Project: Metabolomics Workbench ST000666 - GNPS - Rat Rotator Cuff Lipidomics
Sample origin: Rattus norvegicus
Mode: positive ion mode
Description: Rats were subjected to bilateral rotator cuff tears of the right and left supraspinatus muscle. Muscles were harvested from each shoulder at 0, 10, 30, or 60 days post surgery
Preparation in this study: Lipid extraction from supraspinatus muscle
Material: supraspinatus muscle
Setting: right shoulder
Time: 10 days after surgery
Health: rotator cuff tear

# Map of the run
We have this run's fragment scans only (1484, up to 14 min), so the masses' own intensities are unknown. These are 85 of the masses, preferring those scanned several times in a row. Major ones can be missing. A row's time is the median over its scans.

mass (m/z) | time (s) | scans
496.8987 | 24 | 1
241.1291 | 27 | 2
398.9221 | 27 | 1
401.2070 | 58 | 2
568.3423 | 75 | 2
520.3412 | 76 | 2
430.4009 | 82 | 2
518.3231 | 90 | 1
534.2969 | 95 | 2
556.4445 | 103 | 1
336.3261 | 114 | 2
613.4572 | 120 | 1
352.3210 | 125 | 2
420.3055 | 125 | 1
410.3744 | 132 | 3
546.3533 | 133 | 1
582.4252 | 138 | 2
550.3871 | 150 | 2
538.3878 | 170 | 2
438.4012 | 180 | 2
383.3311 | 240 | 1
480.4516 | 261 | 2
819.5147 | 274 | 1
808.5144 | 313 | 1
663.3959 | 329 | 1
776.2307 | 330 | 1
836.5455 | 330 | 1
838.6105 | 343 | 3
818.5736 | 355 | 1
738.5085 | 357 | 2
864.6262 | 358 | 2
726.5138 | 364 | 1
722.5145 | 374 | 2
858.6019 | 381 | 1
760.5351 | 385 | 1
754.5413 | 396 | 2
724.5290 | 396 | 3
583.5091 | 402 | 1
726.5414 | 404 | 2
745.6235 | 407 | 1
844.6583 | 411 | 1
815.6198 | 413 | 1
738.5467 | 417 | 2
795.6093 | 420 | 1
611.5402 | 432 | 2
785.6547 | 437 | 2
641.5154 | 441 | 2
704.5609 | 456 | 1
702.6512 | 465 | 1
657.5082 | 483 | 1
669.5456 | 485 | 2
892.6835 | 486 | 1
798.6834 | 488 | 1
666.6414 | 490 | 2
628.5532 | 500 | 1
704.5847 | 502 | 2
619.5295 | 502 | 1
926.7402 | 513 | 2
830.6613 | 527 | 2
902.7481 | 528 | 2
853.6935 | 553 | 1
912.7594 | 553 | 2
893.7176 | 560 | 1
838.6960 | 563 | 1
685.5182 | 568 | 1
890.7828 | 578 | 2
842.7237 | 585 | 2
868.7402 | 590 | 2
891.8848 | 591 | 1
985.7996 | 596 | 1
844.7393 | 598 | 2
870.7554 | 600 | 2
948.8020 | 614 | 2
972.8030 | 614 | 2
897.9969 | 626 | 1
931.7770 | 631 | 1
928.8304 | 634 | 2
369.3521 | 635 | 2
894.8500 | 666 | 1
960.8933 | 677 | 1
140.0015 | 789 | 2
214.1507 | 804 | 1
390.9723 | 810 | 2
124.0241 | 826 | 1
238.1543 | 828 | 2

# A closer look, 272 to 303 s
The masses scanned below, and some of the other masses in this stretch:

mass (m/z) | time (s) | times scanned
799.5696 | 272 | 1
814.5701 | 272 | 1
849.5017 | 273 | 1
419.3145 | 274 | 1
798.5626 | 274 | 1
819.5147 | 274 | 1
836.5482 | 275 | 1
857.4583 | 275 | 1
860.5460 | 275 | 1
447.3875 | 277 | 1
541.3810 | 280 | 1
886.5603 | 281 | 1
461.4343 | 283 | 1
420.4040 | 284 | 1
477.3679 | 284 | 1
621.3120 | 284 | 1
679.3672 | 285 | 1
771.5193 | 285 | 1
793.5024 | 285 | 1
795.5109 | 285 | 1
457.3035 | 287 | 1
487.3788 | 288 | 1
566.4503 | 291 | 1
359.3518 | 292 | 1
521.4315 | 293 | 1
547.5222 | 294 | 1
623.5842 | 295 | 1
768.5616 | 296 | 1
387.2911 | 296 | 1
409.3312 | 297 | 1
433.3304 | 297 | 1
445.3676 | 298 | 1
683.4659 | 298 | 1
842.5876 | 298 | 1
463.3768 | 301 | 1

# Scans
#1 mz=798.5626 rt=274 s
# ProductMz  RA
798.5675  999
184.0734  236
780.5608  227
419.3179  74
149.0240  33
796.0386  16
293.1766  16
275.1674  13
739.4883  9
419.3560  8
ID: A weak lead: PC 36:4;O, C44H80NO9P, [M+H]+. This scan alone may not settle the call.
Fragment ions: 798.5675 C44H81NO9P+ precursor | 419.3179 C26H43O4+ | 293.1766 C17H25O4+ | 184.0734 C5H15NO4P+ | 149.0240 C8H5O3+

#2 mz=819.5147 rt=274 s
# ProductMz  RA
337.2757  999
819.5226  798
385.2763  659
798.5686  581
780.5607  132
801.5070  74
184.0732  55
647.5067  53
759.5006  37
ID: Best ion formula, uncertain: C46H76O10P+.
Fragment ions: 819.5226 C46H76O10P+ precursor | 801.5070 C46H74O9P+ | 647.5067 C43H67O4+ | 385.2763 C25H37O3+ | 337.2757 C21H37O3+

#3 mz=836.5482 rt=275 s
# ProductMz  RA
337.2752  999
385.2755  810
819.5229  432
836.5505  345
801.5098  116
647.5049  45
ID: C46H79NO10P+; most likely C46H75O10P as [M+NH4]+. No structure assigned. Likely class: Glycerophospholipids.
Fragment ions: 836.5505 C46H79NO10P+ precursor | 819.5229 C46H76O10P+ | 801.5098 C46H74O9P+ | 385.2755 C25H37O3+ | 337.2752 C21H37O3+

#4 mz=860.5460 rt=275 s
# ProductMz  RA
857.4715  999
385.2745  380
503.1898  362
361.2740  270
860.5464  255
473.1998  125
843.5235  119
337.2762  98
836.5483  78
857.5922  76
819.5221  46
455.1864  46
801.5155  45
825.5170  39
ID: Best ion formula, uncertain: C48H79NO10P+.

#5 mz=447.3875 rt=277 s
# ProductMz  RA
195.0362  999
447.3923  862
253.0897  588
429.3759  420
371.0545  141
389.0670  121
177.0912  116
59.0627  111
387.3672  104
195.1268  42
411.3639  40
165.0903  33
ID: Mass differences fit H2O to 429.3759, C2H4O2 to 387.3672.

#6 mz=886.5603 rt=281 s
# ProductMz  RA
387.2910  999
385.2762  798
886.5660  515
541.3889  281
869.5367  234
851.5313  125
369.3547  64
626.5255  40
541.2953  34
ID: C50H81NO10P+; most likely C50H77O10P as [M+NH4]+. No structure assigned. Likely class: Glycerophospholipids.
Fragment ions: 886.5660 C50H81NO10P+ precursor | 869.5367 C50H78O10P+ | 387.2910 C25H39O3+ | 385.2762 C25H37O3+

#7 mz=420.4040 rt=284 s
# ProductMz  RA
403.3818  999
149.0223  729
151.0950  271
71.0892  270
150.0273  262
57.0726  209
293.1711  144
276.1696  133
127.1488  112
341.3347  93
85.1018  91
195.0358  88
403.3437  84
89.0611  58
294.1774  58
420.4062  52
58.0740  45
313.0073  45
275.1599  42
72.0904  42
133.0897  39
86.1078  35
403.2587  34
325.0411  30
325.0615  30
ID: Low-mass fragments fit 127.1488 C9H19+, 85.1018 C6H13+.

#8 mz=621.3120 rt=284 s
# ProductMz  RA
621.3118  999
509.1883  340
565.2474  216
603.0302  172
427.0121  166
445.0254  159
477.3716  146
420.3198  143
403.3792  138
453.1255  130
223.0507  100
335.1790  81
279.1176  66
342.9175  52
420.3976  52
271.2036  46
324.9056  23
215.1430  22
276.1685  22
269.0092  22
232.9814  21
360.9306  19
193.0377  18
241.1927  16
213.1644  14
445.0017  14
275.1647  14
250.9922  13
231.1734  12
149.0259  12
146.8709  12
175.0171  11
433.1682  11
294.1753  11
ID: Composition C33H51O7P2+; not identified further. This scan alone may not settle the call.

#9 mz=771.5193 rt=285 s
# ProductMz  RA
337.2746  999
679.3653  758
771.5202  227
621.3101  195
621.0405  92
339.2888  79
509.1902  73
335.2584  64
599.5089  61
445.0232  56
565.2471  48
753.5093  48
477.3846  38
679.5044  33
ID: Best ion formula, uncertain: C42H76O10P+.
Fragment ions: 771.5202 C42H76O10P+ precursor | 753.5093 C42H74O9P+ | 339.2888 C21H39O3+ | 337.2746 C21H37O3+ | 335.2584 C21H35O3+

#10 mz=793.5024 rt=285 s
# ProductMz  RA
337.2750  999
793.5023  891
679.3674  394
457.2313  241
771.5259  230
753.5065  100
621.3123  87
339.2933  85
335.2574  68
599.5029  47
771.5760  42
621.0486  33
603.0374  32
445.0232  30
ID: Best ion formula, uncertain: C42H75NaO10P+.
Fragment ions: 793.5023 C42H75NaO10P+ precursor | 337.2750 C21H37O3+

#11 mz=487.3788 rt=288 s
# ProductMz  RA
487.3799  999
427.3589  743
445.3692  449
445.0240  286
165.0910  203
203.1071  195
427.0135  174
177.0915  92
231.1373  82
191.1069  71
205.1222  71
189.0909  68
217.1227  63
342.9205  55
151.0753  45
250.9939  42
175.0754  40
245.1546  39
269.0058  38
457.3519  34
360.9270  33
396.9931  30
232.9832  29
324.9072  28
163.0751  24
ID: Best ion formula, uncertain: C31H51O4+. Likely class: Prenol lipids.
Fragment ions: 487.3799 C31H51O4+ precursor | 445.3692 C29H49O3+ | 427.3589 C29H47O2+ | 245.1546 C16H21O2+ | 217.1227 C14H17O2+ | 205.1222 C13H17O2+ | 203.1071 C13H15O2+ | 191.1069 C12H15O2+ | 189.0909 C12H13O2+ | 177.0915 C11H13O2+ | 175.0754 C11H11O2+ | 165.0910 C10H13O2+ | 151.0753 C9H11O2+

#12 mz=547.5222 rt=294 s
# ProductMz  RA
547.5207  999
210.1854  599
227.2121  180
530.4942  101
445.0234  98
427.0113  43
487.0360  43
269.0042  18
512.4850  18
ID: Ranked ion formulas (unconfirmed): C35H67N2O2+ 0.76. Under C35H67N2O2+: fragment formulas: 530.4942 C35H64NO2+, 227.2121 C13H27N2O+, 210.1854 C13H24NO+.

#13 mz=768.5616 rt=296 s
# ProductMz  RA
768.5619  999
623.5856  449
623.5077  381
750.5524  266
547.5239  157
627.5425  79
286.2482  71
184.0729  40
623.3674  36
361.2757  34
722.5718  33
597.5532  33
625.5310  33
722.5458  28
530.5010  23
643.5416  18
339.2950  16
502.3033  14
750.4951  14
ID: Mass differences fit H2O to 750.5524, C2H8NO4P to 627.5425.

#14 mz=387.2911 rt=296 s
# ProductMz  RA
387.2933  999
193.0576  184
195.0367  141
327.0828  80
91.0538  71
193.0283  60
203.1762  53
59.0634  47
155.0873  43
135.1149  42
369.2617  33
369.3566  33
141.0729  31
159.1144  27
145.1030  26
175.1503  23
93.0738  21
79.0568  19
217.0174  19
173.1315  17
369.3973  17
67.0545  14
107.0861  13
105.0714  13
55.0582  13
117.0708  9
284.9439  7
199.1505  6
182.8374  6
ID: Low-mass fragments fit 117.0708 C9H9+, 107.0861 C8H11+, 91.0538 C7H7+, 67.0545 C5H7+.

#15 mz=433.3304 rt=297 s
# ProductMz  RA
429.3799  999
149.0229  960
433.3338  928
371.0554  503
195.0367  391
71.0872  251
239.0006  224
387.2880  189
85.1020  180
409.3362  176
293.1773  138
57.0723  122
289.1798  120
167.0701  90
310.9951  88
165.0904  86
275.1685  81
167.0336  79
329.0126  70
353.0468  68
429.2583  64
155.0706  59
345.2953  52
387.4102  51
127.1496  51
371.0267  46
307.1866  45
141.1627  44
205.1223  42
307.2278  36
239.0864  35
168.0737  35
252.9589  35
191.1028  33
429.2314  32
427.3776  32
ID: C27H45O4+; most likely C27H44O4 as [M+H]+. No structure assigned. Some main peaks are unassigned, so the spectrum may be mixed.

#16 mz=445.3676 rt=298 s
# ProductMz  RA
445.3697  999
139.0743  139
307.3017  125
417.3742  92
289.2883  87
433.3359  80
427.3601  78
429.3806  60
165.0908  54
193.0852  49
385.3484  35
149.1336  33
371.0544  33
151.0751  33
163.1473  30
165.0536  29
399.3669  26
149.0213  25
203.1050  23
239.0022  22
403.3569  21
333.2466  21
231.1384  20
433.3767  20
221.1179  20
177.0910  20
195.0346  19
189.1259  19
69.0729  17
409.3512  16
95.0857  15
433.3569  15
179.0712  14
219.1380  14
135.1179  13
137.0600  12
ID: Composition C29H49O3+; not identified further. This scan alone may not settle the call.
Fragment ions: 445.3697 C29H49O3+ precursor | 427.3601 C29H47O2+ | 417.3742 C28H49O2+ | 403.3569 C27H47O2+ | 385.3484 C27H45O+ | 307.3017 C21H39O+ | 289.2883 C21H37+ | 231.1384 C15H19O2+ | 221.1179 C13H17O3+ | 219.1380 C14H19O2+ | 179.0712 C10H11O3+ | 177.0910 C11H13O2+ | 165.0908 C10H13O2+ | 151.0751 C9H11O2+ | 149.1336 C11H17+ | 137.0600 C8H9O2+ | 135.1179 C10H15+ | 95.0857 C7H11+

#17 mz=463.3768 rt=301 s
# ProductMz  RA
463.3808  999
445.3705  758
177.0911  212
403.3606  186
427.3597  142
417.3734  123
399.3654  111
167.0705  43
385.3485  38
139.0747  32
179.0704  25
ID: C29H51O4+; most likely C29H50O4 as [M+H]+. No structure assigned.
Candidates for C29H50O4 [M+H]+, with the chance of each: CC1=C(C)C(=O)C2(CCC(C)(O)CCCC(C)CCCC(C)CCCC(C)C)OC2(C)C1=O: 0.12 | Alpha-Tocospiro A, CC(=O)C1(O)C(C)=C(C)C(=O)C12CCC(C)(CCCC(C)CCCC(C)CCCC(C)C)O2: 0.11 | CC1=C(CCC(C)(O)CCCC(C)CCCC(C)CCCC(C)C)C(=O)C2(C)OC2(C)C1=O: 0.11 | CC(=O)C12OC(C)(CCCC(C)CCCC(C)CCCC(C)C)CCC1(O)C(=O)C(C)=C2C: 0.05 | CC1=C2CCC(C)(CCCC(C)CCCC(C)CCCC(C)C)OC23OC3(C)C(C)(O)C1=O: 0.03 | something else: 0.58
Fragment ions: 463.3808 C29H51O4+ precursor | 445.3705 C29H49O3+ | 427.3597 C29H47O2+ | 417.3734 C28H49O2+ | 399.3654 C28H47O+ | 385.3485 C27H45O+ | 177.0911 C11H13O2+ | 167.0705 C9H11O3+

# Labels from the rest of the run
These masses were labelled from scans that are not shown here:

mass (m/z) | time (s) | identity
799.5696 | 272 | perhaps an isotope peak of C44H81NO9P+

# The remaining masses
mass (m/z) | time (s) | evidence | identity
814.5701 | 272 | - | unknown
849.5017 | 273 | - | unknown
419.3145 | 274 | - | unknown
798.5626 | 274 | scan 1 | tentatively PC 36:4;O, C44H80NO9P [M+H]+
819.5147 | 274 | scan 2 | tentatively C46H76O10P+
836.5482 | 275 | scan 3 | probably C46H75O10P [M+NH4]+
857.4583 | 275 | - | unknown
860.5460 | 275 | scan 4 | tentatively C48H79NO10P+
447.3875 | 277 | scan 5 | unknown
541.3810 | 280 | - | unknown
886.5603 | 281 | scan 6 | probably C50H77O10P [M+NH4]+
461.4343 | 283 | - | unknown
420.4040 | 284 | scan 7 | unknown
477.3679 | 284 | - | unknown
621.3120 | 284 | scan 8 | probably C33H51O7P2+
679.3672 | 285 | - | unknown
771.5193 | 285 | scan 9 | tentatively C42H76O10P+
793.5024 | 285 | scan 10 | tentatively C42H75NaO10P+
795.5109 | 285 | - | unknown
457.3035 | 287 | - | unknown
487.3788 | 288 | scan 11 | tentatively C31H51O4+
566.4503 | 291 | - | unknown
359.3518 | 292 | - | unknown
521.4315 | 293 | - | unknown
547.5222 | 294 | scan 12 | unknown
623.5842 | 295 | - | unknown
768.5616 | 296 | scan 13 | unknown
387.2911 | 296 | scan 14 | unknown
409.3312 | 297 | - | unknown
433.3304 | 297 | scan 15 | probably C27H44O4 [M+H]+ (the spectrum may be mixed)
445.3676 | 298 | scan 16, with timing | probably [M+H-H2O]+ of the molecule that gives 463.3768 (C29H50O4)
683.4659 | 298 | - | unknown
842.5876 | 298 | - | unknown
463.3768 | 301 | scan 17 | probably C29H50O4 [M+H]+

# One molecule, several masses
- At 301 s, 2 masses probably come from one molecule, C29H50O4: 463.3768 [M+H]+ and 445.3676 [M+H-H2O]+.